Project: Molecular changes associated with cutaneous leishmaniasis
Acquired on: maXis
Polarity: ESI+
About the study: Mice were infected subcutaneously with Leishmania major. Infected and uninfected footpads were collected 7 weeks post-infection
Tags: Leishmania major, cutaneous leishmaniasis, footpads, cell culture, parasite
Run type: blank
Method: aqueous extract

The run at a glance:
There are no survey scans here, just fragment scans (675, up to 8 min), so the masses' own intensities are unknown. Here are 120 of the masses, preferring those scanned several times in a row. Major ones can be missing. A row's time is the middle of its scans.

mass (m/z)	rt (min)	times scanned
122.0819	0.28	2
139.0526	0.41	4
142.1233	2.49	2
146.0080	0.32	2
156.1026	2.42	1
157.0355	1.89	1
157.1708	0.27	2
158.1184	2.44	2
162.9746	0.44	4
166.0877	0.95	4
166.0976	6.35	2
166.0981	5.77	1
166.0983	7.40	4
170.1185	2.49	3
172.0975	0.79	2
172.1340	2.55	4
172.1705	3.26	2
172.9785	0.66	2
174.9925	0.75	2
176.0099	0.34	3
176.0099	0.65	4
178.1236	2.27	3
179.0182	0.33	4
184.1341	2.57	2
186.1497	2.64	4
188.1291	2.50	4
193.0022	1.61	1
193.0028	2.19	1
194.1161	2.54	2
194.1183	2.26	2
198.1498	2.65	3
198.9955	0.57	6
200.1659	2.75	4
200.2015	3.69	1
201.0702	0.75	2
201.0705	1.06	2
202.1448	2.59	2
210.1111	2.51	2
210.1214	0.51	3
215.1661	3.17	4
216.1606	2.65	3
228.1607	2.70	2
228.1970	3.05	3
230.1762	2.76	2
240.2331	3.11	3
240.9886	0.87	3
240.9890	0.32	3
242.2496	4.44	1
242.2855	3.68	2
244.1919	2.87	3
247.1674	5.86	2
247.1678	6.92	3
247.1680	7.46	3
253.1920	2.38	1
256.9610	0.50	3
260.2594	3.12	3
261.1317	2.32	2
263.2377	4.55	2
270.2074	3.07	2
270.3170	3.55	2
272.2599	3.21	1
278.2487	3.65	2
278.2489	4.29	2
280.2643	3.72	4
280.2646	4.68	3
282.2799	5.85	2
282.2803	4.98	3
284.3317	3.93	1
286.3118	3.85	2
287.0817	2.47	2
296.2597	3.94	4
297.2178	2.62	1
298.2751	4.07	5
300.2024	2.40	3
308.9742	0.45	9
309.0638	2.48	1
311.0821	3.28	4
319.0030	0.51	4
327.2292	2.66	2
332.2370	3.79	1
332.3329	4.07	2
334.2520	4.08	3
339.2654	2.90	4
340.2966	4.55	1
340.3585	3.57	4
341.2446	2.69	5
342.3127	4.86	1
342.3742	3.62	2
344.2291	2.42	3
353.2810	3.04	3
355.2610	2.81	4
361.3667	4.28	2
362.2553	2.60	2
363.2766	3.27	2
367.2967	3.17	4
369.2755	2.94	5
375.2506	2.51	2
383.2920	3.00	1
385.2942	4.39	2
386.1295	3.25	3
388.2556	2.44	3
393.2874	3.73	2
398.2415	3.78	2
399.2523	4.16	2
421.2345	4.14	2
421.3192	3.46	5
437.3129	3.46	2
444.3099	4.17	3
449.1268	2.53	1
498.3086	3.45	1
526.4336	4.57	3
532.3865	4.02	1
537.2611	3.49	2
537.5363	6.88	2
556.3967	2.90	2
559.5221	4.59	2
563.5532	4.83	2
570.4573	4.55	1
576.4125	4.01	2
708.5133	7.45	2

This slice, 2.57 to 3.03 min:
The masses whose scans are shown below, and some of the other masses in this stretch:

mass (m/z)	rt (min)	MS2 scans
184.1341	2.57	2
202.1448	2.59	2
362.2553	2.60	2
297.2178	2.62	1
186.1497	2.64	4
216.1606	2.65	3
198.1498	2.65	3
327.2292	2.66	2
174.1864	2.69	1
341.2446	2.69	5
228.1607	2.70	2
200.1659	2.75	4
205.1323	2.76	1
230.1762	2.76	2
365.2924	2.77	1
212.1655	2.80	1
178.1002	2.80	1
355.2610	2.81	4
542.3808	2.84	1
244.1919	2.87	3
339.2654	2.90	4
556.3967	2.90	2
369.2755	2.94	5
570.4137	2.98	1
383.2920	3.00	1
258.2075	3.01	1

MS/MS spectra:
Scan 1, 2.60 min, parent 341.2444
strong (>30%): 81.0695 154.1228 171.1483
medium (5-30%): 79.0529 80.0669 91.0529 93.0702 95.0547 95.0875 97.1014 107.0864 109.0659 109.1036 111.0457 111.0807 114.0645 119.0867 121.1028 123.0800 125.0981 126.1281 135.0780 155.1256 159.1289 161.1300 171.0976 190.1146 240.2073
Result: Ion formula probably C18H33N2O4+. (p = 0.63).
Peaks:
  79.0529 C6H7+
  81.0695 C6H9+
  91.0529 C7H7+
  93.0702 C7H9+
  95.0875 C7H11+
  97.1014 C7H13+
  107.0864 C8H11+
  109.0659 C7H9O+
  111.0457 C6H7O2+
  111.0807 C7H11O+
  119.0867 C9H11+
  121.1028 C9H13+
  123.0800 C8H11O+
  125.0981 C8H13O+
  126.1281 C8H16N+
  135.0780 C4H11N2O3+
  154.1228 C9H16NO+ loss of C9H17NO3
  161.1300 C7H17N2O2+ loss of C11H16O2
  171.1483 C9H19N2O+ loss of C9H14O3

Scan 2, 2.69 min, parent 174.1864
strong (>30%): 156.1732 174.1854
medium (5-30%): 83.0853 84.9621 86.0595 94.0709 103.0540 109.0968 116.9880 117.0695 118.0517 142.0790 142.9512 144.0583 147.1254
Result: No confident match or formula.

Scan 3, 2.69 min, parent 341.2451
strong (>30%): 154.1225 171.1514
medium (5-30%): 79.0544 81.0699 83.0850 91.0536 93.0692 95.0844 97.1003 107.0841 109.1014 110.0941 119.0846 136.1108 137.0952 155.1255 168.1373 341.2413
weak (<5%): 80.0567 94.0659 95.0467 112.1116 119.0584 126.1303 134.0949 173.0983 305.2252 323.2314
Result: Ion C18H33N2O4+, likely [M+H]+ of C18H32N2O4; structure open. (p = 0.85).
Peaks:
  79.0544 C6H7+
  81.0699 C6H9+
  83.0850 C6H11+
  91.0536 C7H7+
  93.0692 C7H9+
  94.0659 C6H8N+
  95.0844 C7H11+
  97.1003 C7H13+
  107.0841 C8H11+
  109.1014 C8H13+
  119.0846 C9H11+
  136.1108 C9H14N+
  137.0952 C9H13O+
  154.1225 C9H16NO+ loss of C9H17NO3
  168.1373 C10H18NO+ loss of C8H15NO3
  171.1514 C9H19N2O+ loss of C9H14O3
  173.0983 C12H13O+
  305.2252 C18H29N2O2+ loss of 2 H2O
  323.2314 C18H31N2O3+ loss of H2O
  341.2413 C18H33N2O4+ (precursor)

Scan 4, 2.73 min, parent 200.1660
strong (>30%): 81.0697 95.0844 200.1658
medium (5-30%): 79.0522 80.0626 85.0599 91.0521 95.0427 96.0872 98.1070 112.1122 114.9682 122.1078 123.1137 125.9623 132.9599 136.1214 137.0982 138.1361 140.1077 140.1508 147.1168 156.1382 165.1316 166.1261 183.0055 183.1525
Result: Ion formula probably C11H22NO2+. (p = 0.87).
Peaks:
  81.0697 C6H9+ loss of C5H13NO2
  95.0844 C7H11+ loss of C4H11NO2
  112.1122 C7H14N+ loss of C4H8O2
  137.0982 C9H13O+
  140.1077 C8H14NO+ loss of C3H8O
  147.1168 C11H15+ loss of 2 H2O + NH3
  156.1382 C9H18NO+ loss of C2H4O
  200.1658 C11H22NO2+ (precursor)

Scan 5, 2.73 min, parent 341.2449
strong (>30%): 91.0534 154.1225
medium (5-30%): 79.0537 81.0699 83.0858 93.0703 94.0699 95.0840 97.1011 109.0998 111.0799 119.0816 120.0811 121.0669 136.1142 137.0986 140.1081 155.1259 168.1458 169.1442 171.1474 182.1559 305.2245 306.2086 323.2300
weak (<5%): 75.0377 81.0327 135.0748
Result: Ion C18H33N2O4+, likely [M+H]+ of C18H32N2O4; structure open. (p = 0.83).
Peaks:
  79.0537 C6H7+
  81.0327 C5H5O+
  81.0699 C6H9+
  83.0858 C6H11+
  91.0534 C7H7+
  93.0703 C7H9+
  95.0840 C7H11+
  97.1011 C7H13+
  109.0998 C8H13+
  111.0799 C7H11O+
  119.0816 C4H11N2O2+
  120.0811 C8H10N+
  121.0669 C8H9O+
  135.0748 C4H11N2O3+
  136.1142 C9H14N+
  140.1081 C8H14NO+
  154.1225 C9H16NO+ loss of C9H17NO3
  182.1559 C11H20NO+ loss of C7H13NO3
  305.2245 C18H29N2O2+ loss of 2 H2O
  306.2086 C18H28NO3+ loss of H2O + NH3
  323.2300 C18H31N2O3+ loss of H2O

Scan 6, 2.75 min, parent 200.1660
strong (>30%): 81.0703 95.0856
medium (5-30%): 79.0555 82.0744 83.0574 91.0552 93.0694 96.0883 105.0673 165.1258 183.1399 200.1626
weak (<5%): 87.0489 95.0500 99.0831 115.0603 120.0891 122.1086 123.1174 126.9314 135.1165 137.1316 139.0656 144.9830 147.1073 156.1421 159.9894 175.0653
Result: Ion formula probably C11H22NO2+. (p = 0.82).
Peaks:
  79.0555 C6H7+
  81.0703 C6H9+ loss of C5H13NO2
  91.0552 C7H7+
  93.0694 C7H9+
  95.0856 C7H11+ loss of C4H11NO2
  165.1258 C11H17O+ loss of H2O + NH3
  183.1399 C11H19O2+ loss of NH3
  200.1626 C11H22NO2+ (precursor)

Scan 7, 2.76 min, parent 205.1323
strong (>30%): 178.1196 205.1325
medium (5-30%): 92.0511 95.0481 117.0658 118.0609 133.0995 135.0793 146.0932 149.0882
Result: Composition C12H17N2O+; not identified further. A better scan would help confirm this.

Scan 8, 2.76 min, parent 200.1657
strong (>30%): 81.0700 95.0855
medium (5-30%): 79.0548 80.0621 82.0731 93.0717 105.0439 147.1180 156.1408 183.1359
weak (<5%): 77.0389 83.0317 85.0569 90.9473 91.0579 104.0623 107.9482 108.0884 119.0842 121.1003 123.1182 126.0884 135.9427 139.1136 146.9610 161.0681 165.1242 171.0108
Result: Ion formula probably C11H22NO2+. (p = 0.82).
Peaks:
  79.0548 C6H7+
  81.0700 C6H9+ loss of C5H13NO2
  93.0717 C7H9+
  95.0855 C7H11+ loss of C4H11NO2
  121.1003 C9H13+
  123.1182 C9H15+ loss of C2H7NO2
  147.1180 C11H15+ loss of 2 H2O + NH3

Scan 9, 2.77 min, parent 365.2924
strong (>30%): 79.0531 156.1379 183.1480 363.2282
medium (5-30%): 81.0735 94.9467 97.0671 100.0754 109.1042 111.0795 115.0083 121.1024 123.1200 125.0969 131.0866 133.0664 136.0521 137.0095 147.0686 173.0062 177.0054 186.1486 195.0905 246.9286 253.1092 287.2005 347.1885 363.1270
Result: Composition C20H37N4O2+; not identified further. A better scan would help confirm this. (p = 0.91).
Peaks:
  79.0531 C6H7+
  100.0754 C5H10NO+
  121.1024 C9H13+
  125.0969 C8H13O+
  131.0866 C10H11+
  133.0664 C9H9O+
  156.1379 C9H18NO+
  183.1480 C10H19N2O+ loss of C10H18N2O
  186.1486 C10H20NO2+ loss of C10H17N3
  195.0905 C13H11N2+

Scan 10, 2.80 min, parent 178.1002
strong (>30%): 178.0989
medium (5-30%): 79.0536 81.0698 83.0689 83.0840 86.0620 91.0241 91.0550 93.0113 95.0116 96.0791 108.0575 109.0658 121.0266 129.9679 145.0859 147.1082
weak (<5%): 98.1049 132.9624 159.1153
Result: By mass alone: 86.0620 C4H8NO+, 83.0840 C6H11+. Formula candidates: C7H17NO2P+ 0.11.

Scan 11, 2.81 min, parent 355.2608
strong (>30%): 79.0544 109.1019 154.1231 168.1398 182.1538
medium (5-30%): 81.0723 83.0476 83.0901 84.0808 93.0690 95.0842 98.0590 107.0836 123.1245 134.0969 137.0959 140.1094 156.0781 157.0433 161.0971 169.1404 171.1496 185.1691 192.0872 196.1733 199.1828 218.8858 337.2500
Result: Composition C19H35N2O4+; not identified further. A better scan would help confirm this. (p = 0.97).
Peaks:
  79.0544 C6H7+
  83.0476 C5H7O+
  84.0808 C5H10N+
  93.0690 C7H9+
  95.0842 C7H11+
  98.0590 C5H8NO+
  107.0836 C3H11N2O2+
  109.1019 C8H13+
  134.0969 C9H12N+
  137.0959 C9H13O+
  154.1231 C9H16NO+
  161.0971 C11H13O+
  168.1398 C10H18NO+ loss of C9H17NO3
  171.1496 C9H19N2O+ loss of C10H16O3
  182.1538 C11H20NO+ loss of C8H15NO3
  199.1828 C11H23N2O+ loss of C8H12O3
  337.2500 C19H33N2O3+ loss of H2O

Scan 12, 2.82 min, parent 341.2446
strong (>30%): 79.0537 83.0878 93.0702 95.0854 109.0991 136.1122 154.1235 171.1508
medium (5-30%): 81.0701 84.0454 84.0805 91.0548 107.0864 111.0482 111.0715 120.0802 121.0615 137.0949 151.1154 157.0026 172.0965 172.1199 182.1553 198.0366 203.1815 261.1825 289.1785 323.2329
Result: Ion formula probably C18H33N2O4+. (p = 0.52).
Peaks:
  79.0537 C6H7+
  81.0701 C6H9+
  84.0454 C4H6NO+
  84.0805 C5H10N+
  91.0548 C7H7+
  93.0702 C7H9+
  95.0854 C7H11+
  107.0864 C8H11+
  120.0802 C8H10N+
  121.0615 C3H9N2O3+
  136.1122 C9H14N+
  137.0949 C9H13O+
  154.1235 C9H16NO+ loss of C9H17NO3
  171.1508 C9H19N2O+ loss of C9H14O3
  172.0965 C8H14NO3+ loss of C10H19NO
  182.1553 C11H20NO+ loss of C7H13NO3
  203.1815 C15H23+ loss of C3H10N2O4
  323.2329 C18H31N2O3+ loss of H2O
Ranked candidates for C18H32N2O4 [M+H]+:
  15% CC1(CN)CCC(C(=O)OCOC(=O)C2CCC(CN)CC2)CC1
  85% none of these

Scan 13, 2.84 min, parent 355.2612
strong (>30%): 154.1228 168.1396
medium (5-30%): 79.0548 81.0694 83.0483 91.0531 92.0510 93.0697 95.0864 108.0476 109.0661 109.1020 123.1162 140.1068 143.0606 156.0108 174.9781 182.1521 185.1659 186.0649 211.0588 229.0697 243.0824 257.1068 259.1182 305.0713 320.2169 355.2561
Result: Composition C19H35N2O4+; not identified further. A better scan would help confirm this. (p = 0.97).
Peaks:
  79.0548 C6H7+
  81.0694 C6H9+
  83.0483 C5H7O+
  91.0531 C7H7+
  92.0510 C6H6N+
  93.0697 C7H9+
  95.0864 C7H11+
  109.0661 C7H9O+
  109.1020 C8H13+
  123.1162 C9H15+
  140.1068 C8H14NO+
  143.0606 C9H7N2+
  154.1228 C9H16NO+
  168.1396 C10H18NO+ loss of C9H17NO3
  182.1521 C11H20NO+ loss of C8H15NO3
  185.1659 C10H21N2O+ loss of C9H14O3
  355.2561 C19H35N2O4+ (precursor)

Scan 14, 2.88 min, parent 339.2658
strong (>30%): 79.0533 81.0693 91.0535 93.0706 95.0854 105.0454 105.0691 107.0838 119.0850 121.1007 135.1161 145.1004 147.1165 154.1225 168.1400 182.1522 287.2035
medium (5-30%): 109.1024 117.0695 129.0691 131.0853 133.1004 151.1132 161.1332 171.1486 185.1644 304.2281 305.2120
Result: Ion formula probably C19H35N2O3+. A better scan would help confirm this. (p = 0.90).
Peaks:
  79.0533 C6H7+
  81.0693 C6H9+
  91.0535 C7H7+
  93.0706 C7H9+
  95.0854 C7H11+
  105.0454 C6H5N2+
  105.0691 C8H9+
  107.0838 C8H11+
  109.1024 C8H13+
  117.0695 C9H9+
  119.0850 C9H11+
  121.1007 C9H13+
  129.0691 C10H9+
  131.0853 C10H11+
  133.1004 C10H13+
  135.1161 C10H15+
  145.1004 C11H13+
  147.1165 C11H15+ loss of C8H20N2O3
  151.1132 C10H15O+ loss of C9H20N2O2
  154.1225 C9H16NO+ loss of C10H19NO2
  161.1332 C12H17+ loss of C7H18N2O3
  168.1400 C10H18NO+ loss of C9H17NO2
  171.1486 C9H19N2O+ loss of C10H16O2
  182.1522 C11H20NO+ loss of C8H15NO2
  185.1644 C10H21N2O+ loss of C9H14O2
  304.2281 C19H30NO2+ loss of H2O + NH3

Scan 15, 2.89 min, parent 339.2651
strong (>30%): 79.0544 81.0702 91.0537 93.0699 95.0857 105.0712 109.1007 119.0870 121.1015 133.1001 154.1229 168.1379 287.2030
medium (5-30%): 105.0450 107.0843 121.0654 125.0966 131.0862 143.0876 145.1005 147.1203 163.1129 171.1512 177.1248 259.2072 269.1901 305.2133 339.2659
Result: Composition C19H35N2O3+; not identified further. A better scan would help confirm this. (p = 0.91).
Peaks:
  79.0544 C6H7+
  81.0702 C6H9+
  91.0537 C7H7+
  93.0699 C7H9+
  95.0857 C7H11+
  105.0450 C6H5N2+
  105.0712 C8H9+
  107.0843 C8H11+
  109.1007 C8H13+
  119.0870 C9H11+
  121.0654 C8H9O+
  121.1015 C9H13+
  125.0966 C8H13O+
  131.0862 C10H11+
  133.1001 C10H13+
  143.0876 C11H11+
  145.1005 C11H13+
  154.1229 C9H16NO+ loss of C10H19NO2
  163.1129 C11H15O+ loss of C8H20N2O2
  168.1379 C10H18NO+ loss of C9H17NO2
  171.1512 C9H19N2O+ loss of C10H16O2
  177.1248 C7H17N2O3+ loss of C12H18
  259.2072 C18H27O+
  339.2659 C19H35N2O3+ (precursor)

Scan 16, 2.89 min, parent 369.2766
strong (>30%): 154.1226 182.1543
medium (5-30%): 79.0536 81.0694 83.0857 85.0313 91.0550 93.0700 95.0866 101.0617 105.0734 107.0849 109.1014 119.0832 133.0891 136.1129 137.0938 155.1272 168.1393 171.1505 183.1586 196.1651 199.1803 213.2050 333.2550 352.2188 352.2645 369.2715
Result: Ion C20H37N2O4+, likely [M+H]+ of C20H36N2O4; structure open. A better scan would help confirm this. (p = 0.70).
Peaks:
  79.0536 C6H7+
  81.0694 C6H9+
  83.0857 C6H11+
  91.0550 C7H7+
  93.0700 C7H9+
  95.0866 C7H11+
  101.0617 C5H9O2+
  107.0849 C8H11+
  109.1014 C8H13+
  119.0832 C4H11N2O2+
  136.1129 C9H14N+
  137.0938 C4H13N2O3+
  154.1226 C9H16NO+
  168.1393 C10H18NO+
  171.1505 C9H19N2O+ loss of C11H18O3
  182.1543 C11H20NO+ loss of C9H17NO3
  199.1803 C11H23N2O+ loss of C9H14O3
  333.2550 C20H33N2O2+ loss of 2 H2O
  369.2715 C20H37N2O4+ (precursor)
Ranked candidates for C20H36N2O4 [M+H]+:
  24% NCC1(CC(=O)OCCOC(=O)CC2(CN)CCCCC2)CCCCC1
  76% none of these

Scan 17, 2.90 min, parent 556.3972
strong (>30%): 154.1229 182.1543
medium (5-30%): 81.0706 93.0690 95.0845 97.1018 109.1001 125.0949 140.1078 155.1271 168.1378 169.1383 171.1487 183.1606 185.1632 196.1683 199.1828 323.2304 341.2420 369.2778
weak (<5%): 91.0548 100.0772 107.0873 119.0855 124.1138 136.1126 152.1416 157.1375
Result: Ion formula probably C29H54N3O7+. (p = 0.65).
Peaks:
  81.0706 C6H9+
  91.0548 C7H7+
  93.0690 C7H9+
  95.0845 C7H11+
  97.1018 C7H13+
  100.0772 C5H10NO+
  107.0873 C8H11+
  109.1001 C8H13+
  119.0855 C9H11+
  124.1138 C8H14N+
  136.1126 C9H14N+
  140.1078 C8H14NO+
  154.1229 C9H16NO+
  168.1378 C10H18NO+
  171.1487 C9H19N2O+
  182.1543 C11H20NO+
  185.1632 C10H21N2O+
  196.1683 C12H22NO+
  199.1828 C11H23N2O+
  341.2420 C18H33N2O4+
  369.2778 C20H37N2O4+ loss of C9H17NO3

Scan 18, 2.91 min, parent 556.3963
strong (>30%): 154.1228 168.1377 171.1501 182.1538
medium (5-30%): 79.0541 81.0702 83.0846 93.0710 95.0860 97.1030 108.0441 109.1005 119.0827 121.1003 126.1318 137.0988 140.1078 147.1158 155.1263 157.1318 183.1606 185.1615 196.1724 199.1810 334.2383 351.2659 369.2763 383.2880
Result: Ion formula probably C29H54N3O7+. (p = 0.65).
Peaks:
  79.0541 C6H7+
  81.0702 C6H9+
  83.0846 C6H11+
  93.0710 C7H9+
  95.0860 C7H11+
  97.1030 C7H13+
  108.0441 C6H6NO+
  109.1005 C8H13+
  119.0827 C4H11N2O2+
  121.1003 C9H13+
  140.1078 C8H14NO+
  147.1158 C11H15+
  154.1228 C9H16NO+
  168.1377 C10H18NO+
  171.1501 C9H19N2O+
  182.1538 C11H20NO+
  199.1810 C11H23N2O+
  334.2383 C20H32NO3+
  351.2659 C20H35N2O3+
  369.2763 C20H37N2O4+ loss of C9H17NO3
  383.2880 C21H39N2O4+ loss of C8H15NO3

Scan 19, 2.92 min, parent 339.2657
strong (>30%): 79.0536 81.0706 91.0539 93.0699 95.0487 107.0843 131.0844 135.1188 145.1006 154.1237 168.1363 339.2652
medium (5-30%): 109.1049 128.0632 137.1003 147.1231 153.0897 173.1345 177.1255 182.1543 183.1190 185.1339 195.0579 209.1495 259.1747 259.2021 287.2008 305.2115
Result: Ion formula probably C19H35N2O3+. A better scan would help confirm this. (p = 0.90).
Peaks:
  79.0536 C6H7+
  81.0706 C6H9+
  91.0539 C7H7+
  93.0699 C7H9+
  95.0487 C6H7O+
  107.0843 C8H11+
  131.0844 C10H11+
  135.1188 C10H15+
  145.1006 C11H13+
  153.0897 C9H13O2+ loss of C10H22N2O
  154.1237 C9H16NO+ loss of C10H19NO2
  173.1345 C13H17+
  177.1255 C7H17N2O3+ loss of C12H18
  182.1543 C11H20NO+ loss of C8H15NO2
  183.1190 C14H15+
  185.1339 C14H17+
  259.2021 C13H27N2O3+ loss of C6H8
  339.2652 C19H35N2O3+ (precursor)

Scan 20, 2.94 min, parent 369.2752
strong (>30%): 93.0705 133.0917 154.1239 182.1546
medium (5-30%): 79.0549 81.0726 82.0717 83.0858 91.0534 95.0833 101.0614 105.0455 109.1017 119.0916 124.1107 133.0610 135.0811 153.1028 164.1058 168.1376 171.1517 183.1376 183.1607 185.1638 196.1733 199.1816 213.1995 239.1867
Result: Ion formula probably C20H37N2O4+. (p = 0.58).
Peaks:
  79.0549 C6H7+
  83.0858 C6H11+
  91.0534 C7H7+
  93.0705 C7H9+
  101.0614 C5H9O2+
  105.0455 C6H5N2+
  109.1017 C8H13+
  124.1107 C8H14N+
  133.0610 C4H9N2O3+
  135.0811 C9H11O+
  153.1028 C8H13N2O+
  154.1239 C9H16NO+
  164.1058 C10H14NO+
  168.1376 C10H18NO+
  182.1546 C11H20NO+ loss of C9H17NO3
  183.1376 C11H19O2+ loss of C9H18N2O2
  185.1638 C10H21N2O+ loss of C10H16O3
  199.1816 C11H23N2O+ loss of C9H14O3
Ranked candidates for C20H36N2O4 [M+H]+:
  29% NCC1(CC(=O)OCCOC(=O)CC2(CN)CCCCC2)CCCCC1
  71% none of these

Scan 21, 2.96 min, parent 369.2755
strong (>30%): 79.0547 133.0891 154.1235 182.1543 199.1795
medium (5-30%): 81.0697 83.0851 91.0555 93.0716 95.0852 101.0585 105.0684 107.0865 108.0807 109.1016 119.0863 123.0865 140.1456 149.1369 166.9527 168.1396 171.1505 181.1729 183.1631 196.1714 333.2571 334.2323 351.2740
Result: Ion C20H37N2O4+, likely [M+H]+ of C20H36N2O4; structure open. A better scan would help confirm this. (p = 0.70).
Peaks:
  79.0547 C6H7+
  81.0697 C6H9+
  83.0851 C6H11+
  91.0555 C7H7+
  93.0716 C7H9+
  95.0852 C7H11+
  101.0585 C5H9O2+
  105.0684 C8H9+
  107.0865 C8H11+
  108.0807 C7H10N+
  109.1016 C8H13+
  119.0863 C9H11+
  154.1235 C9H16NO+
  168.1396 C10H18NO+
  171.1505 C9H19N2O+ loss of C11H18O3
  182.1543 C11H20NO+ loss of C9H17NO3
  196.1714 C12H22NO+ loss of C8H15NO3
  199.1795 C11H23N2O+ loss of C9H14O3
  333.2571 C20H33N2O2+ loss of 2 H2O
Ranked candidates for C20H36N2O4 [M+H]+:
  24% NCC1(CC(=O)OCCOC(=O)CC2(CN)CCCCC2)CCCCC1
  76% none of these

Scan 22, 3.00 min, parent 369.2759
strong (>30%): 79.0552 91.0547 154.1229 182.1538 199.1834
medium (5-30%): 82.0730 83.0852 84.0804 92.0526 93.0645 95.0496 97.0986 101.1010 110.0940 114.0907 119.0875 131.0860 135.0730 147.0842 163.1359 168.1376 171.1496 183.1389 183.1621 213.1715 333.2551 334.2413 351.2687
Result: Ion C20H37N2O4+, likely [M+H]+ of C20H36N2O4; structure open. A better scan would help confirm this. (p = 0.70).
Peaks:
  79.0552 C6H7+
  83.0852 C6H11+
  84.0804 C5H10N+
  91.0547 C7H7+
  93.0645 C2H9N2O2+
  95.0496 C6H7O+
  114.0907 C6H12NO+
  119.0875 C9H11+
  131.0860 C10H11+
  154.1229 C9H16NO+
  168.1376 C10H18NO+
  171.1496 C9H19N2O+ loss of C11H18O3
  182.1538 C11H20NO+ loss of C9H17NO3
  183.1389 C11H19O2+ loss of C9H18N2O2
  333.2551 C20H33N2O2+ loss of 2 H2O
  334.2413 C20H32NO3+ loss of H2O + NH3
  351.2687 C20H35N2O3+ loss of H2O
Ranked candidates for C20H36N2O4 [M+H]+:
  24% NCC1(CC(=O)OCCOC(=O)CC2(CN)CCCCC2)CCCCC1
  76% none of these

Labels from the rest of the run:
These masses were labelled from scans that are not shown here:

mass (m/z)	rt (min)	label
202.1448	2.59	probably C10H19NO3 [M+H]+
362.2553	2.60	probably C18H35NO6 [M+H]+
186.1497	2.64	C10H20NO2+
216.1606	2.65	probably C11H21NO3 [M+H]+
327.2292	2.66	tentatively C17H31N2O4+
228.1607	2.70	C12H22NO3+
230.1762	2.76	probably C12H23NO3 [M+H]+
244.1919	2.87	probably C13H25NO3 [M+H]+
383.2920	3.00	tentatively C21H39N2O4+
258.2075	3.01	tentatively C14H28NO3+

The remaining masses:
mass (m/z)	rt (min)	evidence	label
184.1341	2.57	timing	probably [M+H-H2O]+ of the molecule that gives 202.1448 (C10H19NO3)
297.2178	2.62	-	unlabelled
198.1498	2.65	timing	probably [M+H-H2O]+ of the molecule that gives 216.1606 (C11H21NO3)
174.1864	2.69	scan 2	unlabelled
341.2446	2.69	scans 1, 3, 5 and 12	probably C18H32N2O4 [M+H]+
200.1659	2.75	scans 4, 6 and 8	tentatively C11H22NO2+
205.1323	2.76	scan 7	probably C12H17N2O+
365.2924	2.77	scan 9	probably C20H37N4O2+
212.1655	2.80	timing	probably [M+H-H2O]+ of the molecule that gives 230.1762 (C12H23NO3)
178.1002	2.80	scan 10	unlabelled
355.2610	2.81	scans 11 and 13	probably C19H35N2O4+
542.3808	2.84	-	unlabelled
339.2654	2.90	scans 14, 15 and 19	tentatively C19H35N2O3+
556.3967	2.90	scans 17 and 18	tentatively C29H54N3O7+
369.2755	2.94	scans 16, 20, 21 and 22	probably C20H36N2O4 [M+H]+
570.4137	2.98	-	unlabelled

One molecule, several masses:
- At 2.59 min, 2 masses probably come from one molecule, C10H19NO3: 202.1448 [M+H]+ and 184.1341 [M+H-H2O]+.
- At 2.65 min, 2 masses probably come from one molecule, C11H21NO3: 216.1606 [M+H]+ and 198.1498 [M+H-H2O]+.
- At 2.76 min, 2 masses probably come from one molecule, C12H23NO3: 230.1762 [M+H]+ and 212.1655 [M+H-H2O]+.